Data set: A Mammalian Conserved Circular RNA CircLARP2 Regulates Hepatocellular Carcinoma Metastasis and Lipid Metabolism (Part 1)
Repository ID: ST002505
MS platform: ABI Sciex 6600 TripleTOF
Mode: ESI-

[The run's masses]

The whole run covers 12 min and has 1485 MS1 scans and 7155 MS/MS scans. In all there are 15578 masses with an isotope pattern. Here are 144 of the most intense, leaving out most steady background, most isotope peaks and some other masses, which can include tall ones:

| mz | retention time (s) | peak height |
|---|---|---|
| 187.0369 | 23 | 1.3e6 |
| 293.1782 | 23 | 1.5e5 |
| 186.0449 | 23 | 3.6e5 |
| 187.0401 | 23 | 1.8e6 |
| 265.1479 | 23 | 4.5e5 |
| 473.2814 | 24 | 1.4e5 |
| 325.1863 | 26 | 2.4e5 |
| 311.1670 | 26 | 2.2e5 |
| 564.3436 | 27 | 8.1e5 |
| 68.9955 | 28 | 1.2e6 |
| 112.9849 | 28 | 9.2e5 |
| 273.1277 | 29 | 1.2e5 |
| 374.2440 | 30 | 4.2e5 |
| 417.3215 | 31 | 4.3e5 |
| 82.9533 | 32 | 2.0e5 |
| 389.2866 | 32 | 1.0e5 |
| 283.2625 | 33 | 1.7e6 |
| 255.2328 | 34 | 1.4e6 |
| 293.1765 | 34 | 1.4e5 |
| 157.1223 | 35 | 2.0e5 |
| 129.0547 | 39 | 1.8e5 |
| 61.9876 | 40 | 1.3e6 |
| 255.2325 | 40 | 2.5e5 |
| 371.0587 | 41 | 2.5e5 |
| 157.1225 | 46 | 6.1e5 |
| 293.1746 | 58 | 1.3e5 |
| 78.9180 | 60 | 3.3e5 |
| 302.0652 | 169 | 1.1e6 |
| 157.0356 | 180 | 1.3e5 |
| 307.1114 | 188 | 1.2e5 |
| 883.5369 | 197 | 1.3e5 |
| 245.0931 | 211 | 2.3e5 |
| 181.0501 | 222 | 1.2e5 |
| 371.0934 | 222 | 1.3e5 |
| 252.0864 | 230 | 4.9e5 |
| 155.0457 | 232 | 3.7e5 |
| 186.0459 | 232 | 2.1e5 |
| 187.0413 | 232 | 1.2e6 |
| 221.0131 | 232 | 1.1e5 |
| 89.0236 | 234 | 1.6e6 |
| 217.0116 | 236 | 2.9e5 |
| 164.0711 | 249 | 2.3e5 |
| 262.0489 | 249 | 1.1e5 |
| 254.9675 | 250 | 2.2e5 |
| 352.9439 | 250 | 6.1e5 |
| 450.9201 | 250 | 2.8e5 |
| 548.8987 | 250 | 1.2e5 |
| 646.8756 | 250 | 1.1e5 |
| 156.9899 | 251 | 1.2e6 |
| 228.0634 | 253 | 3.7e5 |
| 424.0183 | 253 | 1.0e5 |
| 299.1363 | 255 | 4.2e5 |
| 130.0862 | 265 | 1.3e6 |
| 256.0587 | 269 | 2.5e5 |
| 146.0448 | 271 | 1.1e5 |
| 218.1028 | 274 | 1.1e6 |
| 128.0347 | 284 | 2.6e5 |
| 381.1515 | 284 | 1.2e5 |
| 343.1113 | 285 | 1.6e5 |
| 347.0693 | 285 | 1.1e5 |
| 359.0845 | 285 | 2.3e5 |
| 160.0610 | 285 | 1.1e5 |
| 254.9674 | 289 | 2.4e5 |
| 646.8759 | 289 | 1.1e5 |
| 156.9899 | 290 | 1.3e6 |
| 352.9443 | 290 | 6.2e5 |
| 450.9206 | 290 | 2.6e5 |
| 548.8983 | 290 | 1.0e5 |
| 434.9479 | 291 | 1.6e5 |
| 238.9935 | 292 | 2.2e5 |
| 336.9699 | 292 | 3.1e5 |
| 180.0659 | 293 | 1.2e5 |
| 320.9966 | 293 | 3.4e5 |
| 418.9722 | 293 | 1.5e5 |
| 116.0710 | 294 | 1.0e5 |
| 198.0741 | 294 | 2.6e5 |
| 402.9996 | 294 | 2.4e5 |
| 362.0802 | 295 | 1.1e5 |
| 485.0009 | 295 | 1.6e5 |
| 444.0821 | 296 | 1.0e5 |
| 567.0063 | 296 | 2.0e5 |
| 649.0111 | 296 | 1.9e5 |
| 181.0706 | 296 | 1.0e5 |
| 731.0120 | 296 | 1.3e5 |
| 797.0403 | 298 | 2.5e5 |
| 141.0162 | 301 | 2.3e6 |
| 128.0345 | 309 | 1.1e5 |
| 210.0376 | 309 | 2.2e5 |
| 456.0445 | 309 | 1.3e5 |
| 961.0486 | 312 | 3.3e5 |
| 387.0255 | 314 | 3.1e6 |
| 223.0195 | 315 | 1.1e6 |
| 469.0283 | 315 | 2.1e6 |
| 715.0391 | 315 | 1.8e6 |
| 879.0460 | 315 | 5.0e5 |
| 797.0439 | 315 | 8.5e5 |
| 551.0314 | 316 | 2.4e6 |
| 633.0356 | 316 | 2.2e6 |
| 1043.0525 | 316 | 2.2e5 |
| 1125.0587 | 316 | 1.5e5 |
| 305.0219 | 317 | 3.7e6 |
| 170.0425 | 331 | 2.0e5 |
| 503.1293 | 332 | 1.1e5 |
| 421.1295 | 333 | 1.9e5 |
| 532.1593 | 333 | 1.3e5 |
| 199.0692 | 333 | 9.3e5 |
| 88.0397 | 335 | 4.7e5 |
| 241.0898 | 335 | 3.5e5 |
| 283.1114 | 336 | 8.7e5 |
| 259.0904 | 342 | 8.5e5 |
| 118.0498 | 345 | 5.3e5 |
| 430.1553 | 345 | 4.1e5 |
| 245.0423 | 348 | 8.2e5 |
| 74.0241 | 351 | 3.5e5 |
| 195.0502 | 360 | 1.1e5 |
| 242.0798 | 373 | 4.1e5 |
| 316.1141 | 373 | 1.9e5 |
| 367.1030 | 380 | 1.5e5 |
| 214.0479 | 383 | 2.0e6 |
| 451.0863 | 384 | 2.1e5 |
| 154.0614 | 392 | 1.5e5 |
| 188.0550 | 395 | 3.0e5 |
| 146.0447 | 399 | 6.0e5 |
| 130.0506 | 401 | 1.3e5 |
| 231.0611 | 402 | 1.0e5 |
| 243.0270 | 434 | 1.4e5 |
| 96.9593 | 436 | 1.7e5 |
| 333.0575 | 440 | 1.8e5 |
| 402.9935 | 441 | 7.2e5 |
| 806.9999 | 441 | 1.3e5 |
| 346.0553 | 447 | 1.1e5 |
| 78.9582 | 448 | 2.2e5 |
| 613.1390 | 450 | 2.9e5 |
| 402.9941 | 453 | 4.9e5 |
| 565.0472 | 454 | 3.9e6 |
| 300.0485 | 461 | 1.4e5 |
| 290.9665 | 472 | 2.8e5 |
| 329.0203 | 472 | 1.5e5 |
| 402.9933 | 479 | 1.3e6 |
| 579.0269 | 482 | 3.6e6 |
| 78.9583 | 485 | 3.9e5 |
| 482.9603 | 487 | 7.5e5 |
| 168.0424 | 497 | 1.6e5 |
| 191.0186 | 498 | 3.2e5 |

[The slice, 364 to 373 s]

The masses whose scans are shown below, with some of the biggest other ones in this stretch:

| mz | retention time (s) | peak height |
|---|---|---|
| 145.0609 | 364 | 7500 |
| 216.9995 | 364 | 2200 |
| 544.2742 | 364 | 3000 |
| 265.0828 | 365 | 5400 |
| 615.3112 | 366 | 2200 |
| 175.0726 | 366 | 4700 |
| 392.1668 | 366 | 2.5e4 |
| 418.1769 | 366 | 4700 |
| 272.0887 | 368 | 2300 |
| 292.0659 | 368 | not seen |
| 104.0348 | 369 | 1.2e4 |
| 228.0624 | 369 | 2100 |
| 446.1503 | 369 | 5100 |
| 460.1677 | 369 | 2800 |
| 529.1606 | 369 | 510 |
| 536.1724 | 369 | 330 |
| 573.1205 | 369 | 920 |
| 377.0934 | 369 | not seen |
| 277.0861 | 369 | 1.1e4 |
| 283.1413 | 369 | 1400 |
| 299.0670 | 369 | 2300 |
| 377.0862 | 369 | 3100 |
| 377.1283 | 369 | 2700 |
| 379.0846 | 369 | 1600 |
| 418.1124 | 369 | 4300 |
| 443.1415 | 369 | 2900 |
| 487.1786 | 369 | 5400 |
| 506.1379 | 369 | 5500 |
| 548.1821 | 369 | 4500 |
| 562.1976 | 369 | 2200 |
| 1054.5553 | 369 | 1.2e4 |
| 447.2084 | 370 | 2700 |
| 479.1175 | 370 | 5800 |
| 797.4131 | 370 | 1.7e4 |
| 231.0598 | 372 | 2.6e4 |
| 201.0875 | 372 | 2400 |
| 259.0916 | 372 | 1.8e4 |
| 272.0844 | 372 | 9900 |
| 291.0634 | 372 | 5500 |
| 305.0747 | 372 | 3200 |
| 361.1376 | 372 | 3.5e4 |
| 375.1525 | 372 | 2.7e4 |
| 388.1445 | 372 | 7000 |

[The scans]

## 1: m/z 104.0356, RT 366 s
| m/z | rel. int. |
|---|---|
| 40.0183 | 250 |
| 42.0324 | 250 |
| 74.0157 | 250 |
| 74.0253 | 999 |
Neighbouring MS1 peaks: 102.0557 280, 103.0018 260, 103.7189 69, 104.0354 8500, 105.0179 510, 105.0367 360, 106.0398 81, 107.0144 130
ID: [M-H]- of C3H7NO3; a weak lead is SERINE, NC(CO)C(=O)O or something close to it.
Possible structures for C3H7NO3 [M-H]- (probability): SERINE, NC(CO)C(=O)O 0.47; not listed 0.53
Annotated peaks: m/z 74.0253 C2H4NO2- (loss of CH2O); m/z 40.0183 C2H2N- (loss of CH2O2 + H2O)

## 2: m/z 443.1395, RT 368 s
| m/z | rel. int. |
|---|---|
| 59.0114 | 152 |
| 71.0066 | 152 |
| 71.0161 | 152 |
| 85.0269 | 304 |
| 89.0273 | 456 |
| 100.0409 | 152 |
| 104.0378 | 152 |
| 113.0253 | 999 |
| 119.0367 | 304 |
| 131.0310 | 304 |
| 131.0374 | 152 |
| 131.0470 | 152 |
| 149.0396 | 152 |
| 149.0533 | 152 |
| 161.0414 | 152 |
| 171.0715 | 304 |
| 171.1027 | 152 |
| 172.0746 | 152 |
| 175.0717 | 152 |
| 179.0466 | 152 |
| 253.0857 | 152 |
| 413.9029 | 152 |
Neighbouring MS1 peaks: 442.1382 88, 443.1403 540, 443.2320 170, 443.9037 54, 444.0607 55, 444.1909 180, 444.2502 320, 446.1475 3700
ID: Ion formula C16H27O14-; adduct and structure open. This scan alone may not settle the call. Some main peaks are unassigned, so the spectrum may be mixed.

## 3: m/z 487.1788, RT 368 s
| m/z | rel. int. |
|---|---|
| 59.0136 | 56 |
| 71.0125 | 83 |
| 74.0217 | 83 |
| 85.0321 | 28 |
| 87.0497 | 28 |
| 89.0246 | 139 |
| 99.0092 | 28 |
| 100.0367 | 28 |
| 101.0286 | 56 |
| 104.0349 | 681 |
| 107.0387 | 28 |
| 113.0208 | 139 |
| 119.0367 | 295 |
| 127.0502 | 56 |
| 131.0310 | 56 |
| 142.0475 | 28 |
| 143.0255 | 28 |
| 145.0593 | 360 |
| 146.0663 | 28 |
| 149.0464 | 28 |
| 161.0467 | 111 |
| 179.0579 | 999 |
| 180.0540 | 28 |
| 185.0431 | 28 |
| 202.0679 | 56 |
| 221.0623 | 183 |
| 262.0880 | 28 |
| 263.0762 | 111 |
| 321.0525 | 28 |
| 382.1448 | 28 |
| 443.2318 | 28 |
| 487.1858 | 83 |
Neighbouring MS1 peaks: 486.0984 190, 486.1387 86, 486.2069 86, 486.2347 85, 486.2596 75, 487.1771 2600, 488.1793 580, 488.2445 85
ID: By mass alone: 104.0349 C3H6NO3-, 89.0246 C3H5O3-, 59.0136 C2H3O2-. No confident formula. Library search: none.

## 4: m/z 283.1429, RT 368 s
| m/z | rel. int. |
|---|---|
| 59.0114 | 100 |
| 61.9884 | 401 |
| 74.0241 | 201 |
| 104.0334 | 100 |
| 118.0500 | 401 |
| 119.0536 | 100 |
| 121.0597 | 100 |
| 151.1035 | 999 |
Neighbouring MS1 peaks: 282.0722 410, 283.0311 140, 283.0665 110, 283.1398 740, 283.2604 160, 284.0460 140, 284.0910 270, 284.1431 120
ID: By mass alone: 118.0500 C4H8NO3-, 74.0241 C2H4NO2-. Commonly read as 74.0241 (glycinate), though other structures fit. No confident formula. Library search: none.

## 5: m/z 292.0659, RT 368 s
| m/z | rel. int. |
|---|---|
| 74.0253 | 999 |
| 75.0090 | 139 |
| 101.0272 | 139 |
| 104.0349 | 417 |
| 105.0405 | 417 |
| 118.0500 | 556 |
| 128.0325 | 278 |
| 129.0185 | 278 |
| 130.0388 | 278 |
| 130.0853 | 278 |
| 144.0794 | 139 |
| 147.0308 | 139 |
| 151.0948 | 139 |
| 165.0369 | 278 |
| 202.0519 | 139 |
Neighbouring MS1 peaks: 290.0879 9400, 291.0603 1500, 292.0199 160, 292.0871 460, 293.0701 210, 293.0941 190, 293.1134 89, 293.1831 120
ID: By mass alone: 118.0500 C4H8NO3-, 104.0349 C3H6NO3-, 75.0090 C2H3O3-, 74.0253 C2H4NO2-. Commonly read as 74.0253 (glycinate), though other structures fit. No confident formula. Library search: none.

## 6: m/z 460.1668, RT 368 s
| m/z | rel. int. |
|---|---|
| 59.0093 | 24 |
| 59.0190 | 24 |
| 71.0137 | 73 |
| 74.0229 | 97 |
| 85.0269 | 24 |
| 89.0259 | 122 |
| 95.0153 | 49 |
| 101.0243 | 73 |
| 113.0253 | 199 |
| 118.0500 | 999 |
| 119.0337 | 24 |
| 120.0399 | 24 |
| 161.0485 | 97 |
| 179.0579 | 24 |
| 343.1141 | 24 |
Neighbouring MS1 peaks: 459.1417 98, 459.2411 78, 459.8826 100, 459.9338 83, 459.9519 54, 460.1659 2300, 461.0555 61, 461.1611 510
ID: Best ion formula, uncertain: C16H30NO14-.
Annotated peaks: m/z 118.0500 C4H8NO3-; m/z 113.0253 C5H5O3-; m/z 101.0243 C4H5O3-; m/z 71.0137 C3H3O2-

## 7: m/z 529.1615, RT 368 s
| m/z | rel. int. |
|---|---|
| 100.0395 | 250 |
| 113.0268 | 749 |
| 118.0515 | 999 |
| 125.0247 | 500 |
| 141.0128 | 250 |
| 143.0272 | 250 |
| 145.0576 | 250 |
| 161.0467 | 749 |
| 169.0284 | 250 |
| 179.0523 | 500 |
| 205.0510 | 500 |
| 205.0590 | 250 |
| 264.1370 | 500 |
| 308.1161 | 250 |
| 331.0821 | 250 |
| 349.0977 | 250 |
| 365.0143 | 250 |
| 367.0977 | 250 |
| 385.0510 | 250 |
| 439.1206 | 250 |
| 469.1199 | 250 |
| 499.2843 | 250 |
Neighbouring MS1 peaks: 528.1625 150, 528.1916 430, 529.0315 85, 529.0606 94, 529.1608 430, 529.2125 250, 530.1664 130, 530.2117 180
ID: By mass alone: 125.0247 C6H5O3-, 118.0515 C4H8NO3-, 100.0395 C4H6NO2-. No confident formula. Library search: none. The spectrum may be mixed.

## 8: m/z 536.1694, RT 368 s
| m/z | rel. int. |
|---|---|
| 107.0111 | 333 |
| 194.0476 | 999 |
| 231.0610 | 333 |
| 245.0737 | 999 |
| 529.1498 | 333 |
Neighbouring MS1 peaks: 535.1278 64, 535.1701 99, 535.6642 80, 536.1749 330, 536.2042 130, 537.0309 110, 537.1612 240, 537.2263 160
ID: Best ion formula, uncertain: C18H29F3N3O12-. Another ion of the same compound would help confirm this.
Annotated peaks: m/z 194.0476 C6H9FNO5-; m/z 107.0111 C4H2F3-

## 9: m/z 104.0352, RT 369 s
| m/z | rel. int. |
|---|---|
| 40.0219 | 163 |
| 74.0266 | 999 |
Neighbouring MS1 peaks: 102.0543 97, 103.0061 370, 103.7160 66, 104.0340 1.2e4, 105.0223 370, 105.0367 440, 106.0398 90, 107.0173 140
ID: C3H6NO3-; most likely C3H7NO3 as [M-H]-. No structure assigned.

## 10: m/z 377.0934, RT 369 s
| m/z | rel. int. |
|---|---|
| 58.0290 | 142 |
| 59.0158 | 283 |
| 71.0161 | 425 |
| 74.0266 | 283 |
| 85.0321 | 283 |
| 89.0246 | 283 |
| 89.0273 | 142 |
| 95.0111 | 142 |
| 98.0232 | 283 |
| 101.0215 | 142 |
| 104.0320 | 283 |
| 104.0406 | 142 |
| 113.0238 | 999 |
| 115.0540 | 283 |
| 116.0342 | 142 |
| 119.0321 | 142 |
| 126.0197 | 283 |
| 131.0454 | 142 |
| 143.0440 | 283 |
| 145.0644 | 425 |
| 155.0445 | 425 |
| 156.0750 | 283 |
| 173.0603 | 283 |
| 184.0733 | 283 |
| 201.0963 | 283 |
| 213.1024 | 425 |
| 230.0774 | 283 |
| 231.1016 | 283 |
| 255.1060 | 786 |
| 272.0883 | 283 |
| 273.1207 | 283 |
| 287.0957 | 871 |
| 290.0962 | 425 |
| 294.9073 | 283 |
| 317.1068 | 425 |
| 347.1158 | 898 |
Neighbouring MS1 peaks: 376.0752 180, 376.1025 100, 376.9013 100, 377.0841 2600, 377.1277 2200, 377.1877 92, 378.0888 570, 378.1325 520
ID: By mass alone: 126.0197 C5H4NO3-, 116.0342 C4H6NO3-, 113.0238 C5H5O3-, 89.0246 C3H5O3-, 58.0290 C2H4NO-. Commonly read as 113.0238 (hexuronic acid or hexose fragment), 89.0246 (lactate), though other structures fit. No confident formula. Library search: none.

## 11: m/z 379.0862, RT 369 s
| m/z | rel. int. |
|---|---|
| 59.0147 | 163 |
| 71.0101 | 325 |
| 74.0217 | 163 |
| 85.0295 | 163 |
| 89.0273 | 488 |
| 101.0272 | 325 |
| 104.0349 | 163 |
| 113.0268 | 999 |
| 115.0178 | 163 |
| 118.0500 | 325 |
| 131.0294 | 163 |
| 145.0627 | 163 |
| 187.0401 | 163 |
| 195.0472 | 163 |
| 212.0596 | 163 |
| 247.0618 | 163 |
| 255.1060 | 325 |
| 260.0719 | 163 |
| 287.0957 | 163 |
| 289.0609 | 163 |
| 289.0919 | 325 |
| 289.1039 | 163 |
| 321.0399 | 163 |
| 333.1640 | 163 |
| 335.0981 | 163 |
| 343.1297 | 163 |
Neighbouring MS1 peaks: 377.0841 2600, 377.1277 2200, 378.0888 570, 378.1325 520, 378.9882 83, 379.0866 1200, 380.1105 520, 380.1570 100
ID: Precursor loses CO2 to 335.0981. By mass alone: 118.0500 C4H8NO3-, 104.0349 C3H6NO3-, 85.0295 C4H5O2-, 59.0147 C2H3O2-. No confident formula. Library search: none.

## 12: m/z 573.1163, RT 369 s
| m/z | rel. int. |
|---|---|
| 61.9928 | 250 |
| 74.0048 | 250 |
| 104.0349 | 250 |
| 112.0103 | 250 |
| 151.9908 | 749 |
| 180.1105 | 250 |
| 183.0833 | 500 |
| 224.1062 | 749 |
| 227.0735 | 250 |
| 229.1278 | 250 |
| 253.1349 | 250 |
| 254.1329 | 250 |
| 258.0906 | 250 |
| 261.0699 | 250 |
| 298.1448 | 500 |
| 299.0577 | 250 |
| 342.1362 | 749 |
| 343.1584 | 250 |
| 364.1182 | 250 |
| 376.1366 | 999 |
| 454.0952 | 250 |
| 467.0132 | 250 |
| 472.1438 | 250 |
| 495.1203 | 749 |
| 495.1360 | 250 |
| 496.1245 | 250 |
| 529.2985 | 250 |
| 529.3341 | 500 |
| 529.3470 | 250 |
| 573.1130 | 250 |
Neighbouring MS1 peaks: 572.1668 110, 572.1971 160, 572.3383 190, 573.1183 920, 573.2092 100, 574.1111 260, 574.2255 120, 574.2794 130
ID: Best ion formula, uncertain: C19H23N7O12P-. The selected precursor is its M+1 isotope peak.

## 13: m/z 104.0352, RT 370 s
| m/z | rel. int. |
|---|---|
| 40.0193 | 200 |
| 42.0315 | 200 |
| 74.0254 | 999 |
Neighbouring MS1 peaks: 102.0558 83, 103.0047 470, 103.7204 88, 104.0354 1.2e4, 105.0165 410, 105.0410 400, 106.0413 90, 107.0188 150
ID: C3H6NO3-; most likely C3H7NO3 as [M-H]-. No structure assigned.
Possible structures for C3H7NO3 [M-H]- (probability): SERINE, NC(CO)C(=O)O 0.16; not listed 0.84
Annotated peaks: m/z 74.0254 C2H4NO2- (loss of CH2O); m/z 40.0193 C2H2N- (loss of CH2O2 + H2O)

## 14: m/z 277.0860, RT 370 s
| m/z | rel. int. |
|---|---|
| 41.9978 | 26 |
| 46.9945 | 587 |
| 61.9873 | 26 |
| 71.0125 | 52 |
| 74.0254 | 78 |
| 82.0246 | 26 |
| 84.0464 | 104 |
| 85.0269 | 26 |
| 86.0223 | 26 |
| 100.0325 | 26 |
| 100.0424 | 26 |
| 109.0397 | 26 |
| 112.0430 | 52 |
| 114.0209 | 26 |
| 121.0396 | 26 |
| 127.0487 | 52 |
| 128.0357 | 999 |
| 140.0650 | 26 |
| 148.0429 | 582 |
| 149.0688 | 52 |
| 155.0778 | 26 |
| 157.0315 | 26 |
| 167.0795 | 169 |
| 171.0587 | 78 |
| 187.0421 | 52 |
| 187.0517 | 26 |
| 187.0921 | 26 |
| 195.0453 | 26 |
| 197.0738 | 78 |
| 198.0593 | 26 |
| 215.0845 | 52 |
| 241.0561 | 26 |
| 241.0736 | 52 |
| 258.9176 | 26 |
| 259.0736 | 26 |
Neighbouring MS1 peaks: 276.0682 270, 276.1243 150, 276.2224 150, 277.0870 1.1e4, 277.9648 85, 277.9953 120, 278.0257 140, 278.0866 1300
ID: Ion formula C10H17N2O5S-; adduct and structure open.
Annotated peaks: m/z 215.0845 C9H15N2O2S- (loss of CH2O3); m/z 197.0738 C9H13N2OS- (loss of CH4O4); m/z 187.0421 C8H11O3S- (loss of C2H6N2O2); m/z 171.0587 C7H11N2OS-; m/z 148.0429 C5H10NO2S-; m/z 128.0357 C5H6NO3-; m/z 84.0464 C4H6NO-; m/z 74.0254 C2H4NO2-

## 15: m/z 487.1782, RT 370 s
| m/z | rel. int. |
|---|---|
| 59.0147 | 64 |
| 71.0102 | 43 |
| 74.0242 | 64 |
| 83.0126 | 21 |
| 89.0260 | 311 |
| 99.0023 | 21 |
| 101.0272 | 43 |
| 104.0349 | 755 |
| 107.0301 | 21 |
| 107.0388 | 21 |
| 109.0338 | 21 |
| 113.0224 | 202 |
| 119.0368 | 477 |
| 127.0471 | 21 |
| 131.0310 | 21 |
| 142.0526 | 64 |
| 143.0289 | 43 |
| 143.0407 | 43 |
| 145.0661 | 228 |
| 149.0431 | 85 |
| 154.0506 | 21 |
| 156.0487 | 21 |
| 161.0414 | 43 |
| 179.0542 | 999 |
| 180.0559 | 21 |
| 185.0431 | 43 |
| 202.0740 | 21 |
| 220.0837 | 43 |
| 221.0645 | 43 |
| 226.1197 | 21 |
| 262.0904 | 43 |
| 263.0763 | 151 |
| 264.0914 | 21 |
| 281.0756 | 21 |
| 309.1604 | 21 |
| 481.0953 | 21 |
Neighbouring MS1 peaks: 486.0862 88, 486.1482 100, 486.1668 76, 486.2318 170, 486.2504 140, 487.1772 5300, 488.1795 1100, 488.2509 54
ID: By mass alone: 104.0349 C3H6NO3-, 74.0242 C2H4NO2-, 59.0147 C2H3O2-. No confident formula. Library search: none.

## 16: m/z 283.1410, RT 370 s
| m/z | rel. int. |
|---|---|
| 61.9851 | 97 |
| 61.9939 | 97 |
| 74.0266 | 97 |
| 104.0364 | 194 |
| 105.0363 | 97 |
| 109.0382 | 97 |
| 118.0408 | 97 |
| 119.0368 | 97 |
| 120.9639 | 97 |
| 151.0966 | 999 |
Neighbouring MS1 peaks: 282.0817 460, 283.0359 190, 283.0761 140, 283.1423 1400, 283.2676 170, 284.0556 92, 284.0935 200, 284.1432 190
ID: Tentative formulas, best first: C12H19N4O4- 0.20. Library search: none.

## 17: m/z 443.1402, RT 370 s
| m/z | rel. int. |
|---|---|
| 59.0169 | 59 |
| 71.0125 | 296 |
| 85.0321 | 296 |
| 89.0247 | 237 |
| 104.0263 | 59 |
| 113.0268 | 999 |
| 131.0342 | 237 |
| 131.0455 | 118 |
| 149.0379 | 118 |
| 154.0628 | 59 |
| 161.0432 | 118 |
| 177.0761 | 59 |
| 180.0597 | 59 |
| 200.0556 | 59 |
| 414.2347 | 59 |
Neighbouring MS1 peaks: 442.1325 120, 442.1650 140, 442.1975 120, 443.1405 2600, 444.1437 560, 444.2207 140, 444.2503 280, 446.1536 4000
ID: Ion formula C16H27O14-; adduct and structure open. Some main peaks are unassigned, so the spectrum may be mixed.

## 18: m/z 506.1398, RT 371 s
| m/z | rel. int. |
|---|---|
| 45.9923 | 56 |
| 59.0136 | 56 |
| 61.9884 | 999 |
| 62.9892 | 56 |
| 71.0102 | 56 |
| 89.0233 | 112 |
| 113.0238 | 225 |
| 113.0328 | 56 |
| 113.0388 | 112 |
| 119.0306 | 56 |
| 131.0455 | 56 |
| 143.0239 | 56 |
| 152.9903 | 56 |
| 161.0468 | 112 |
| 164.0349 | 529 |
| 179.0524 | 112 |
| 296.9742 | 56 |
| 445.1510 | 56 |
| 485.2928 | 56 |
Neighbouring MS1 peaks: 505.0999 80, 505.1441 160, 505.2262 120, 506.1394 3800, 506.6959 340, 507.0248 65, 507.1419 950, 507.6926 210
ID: Elutes with scan 2, and the two masses fit one molecule, C16H28O14, as [M-H]- there and [M+NO3]- here. From this scan alone: By mass alone: 113.0388 C9H5-, 113.0238 C5H5O3-, 89.0233 C3H5O3-, 59.0136 C2H3O2-. Commonly read as 113.0238 (hexuronic acid or hexose fragment), though other structures fit. No confident formula. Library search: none.

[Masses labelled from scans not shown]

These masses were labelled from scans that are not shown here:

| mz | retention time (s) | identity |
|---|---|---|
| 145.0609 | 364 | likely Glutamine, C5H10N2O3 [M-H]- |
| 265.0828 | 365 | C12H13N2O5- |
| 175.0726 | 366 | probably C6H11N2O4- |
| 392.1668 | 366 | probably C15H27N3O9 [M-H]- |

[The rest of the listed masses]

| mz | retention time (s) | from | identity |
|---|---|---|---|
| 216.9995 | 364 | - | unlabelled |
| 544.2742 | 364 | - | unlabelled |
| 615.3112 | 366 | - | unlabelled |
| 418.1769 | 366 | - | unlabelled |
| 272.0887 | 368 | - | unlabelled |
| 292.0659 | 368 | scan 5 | unlabelled |
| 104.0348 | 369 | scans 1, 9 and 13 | tentatively SERINE or an isomer, C3H7NO3 [M-H]- |
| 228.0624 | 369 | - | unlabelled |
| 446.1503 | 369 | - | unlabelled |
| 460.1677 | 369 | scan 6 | tentatively C16H30NO14- |
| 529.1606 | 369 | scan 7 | unlabelled |
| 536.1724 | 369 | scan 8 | tentatively C18H29F3N3O12- |
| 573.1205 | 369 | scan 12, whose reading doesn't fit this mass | unlabelled |
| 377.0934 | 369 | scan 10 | unlabelled |
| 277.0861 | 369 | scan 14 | C10H17N2O5S- |
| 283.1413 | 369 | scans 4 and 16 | unlabelled |
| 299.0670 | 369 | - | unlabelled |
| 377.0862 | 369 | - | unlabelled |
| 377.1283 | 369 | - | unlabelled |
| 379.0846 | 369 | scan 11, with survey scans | probably an isotope peak of 377.0862 |
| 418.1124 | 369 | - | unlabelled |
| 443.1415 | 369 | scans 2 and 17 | probably C16H27O14- (the spectrum may be mixed), which with 479.1175 and 506.1379 fits [M-H]- of C16H28O14 |
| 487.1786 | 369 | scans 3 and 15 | unlabelled |
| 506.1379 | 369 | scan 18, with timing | probably [M+NO3]- of the molecule that gives 443.1415 (C16H28O14) |
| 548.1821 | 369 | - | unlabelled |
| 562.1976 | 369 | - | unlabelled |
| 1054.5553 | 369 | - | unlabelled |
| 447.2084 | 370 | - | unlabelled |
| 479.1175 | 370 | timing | probably [M+Cl]- of the molecule that gives 443.1415 (C16H28O14) |
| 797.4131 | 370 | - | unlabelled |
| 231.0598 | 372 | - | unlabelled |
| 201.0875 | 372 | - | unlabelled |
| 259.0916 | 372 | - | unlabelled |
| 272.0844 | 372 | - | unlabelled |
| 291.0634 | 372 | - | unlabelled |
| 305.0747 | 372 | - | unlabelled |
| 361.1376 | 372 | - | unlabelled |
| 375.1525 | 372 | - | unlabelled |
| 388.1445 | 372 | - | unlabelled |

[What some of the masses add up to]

- At 369 s, 3 masses probably come from one molecule, C16H28O14: 443.1415 [M-H]-, 479.1175 [M+Cl]- and 506.1379 [M+NO3]-.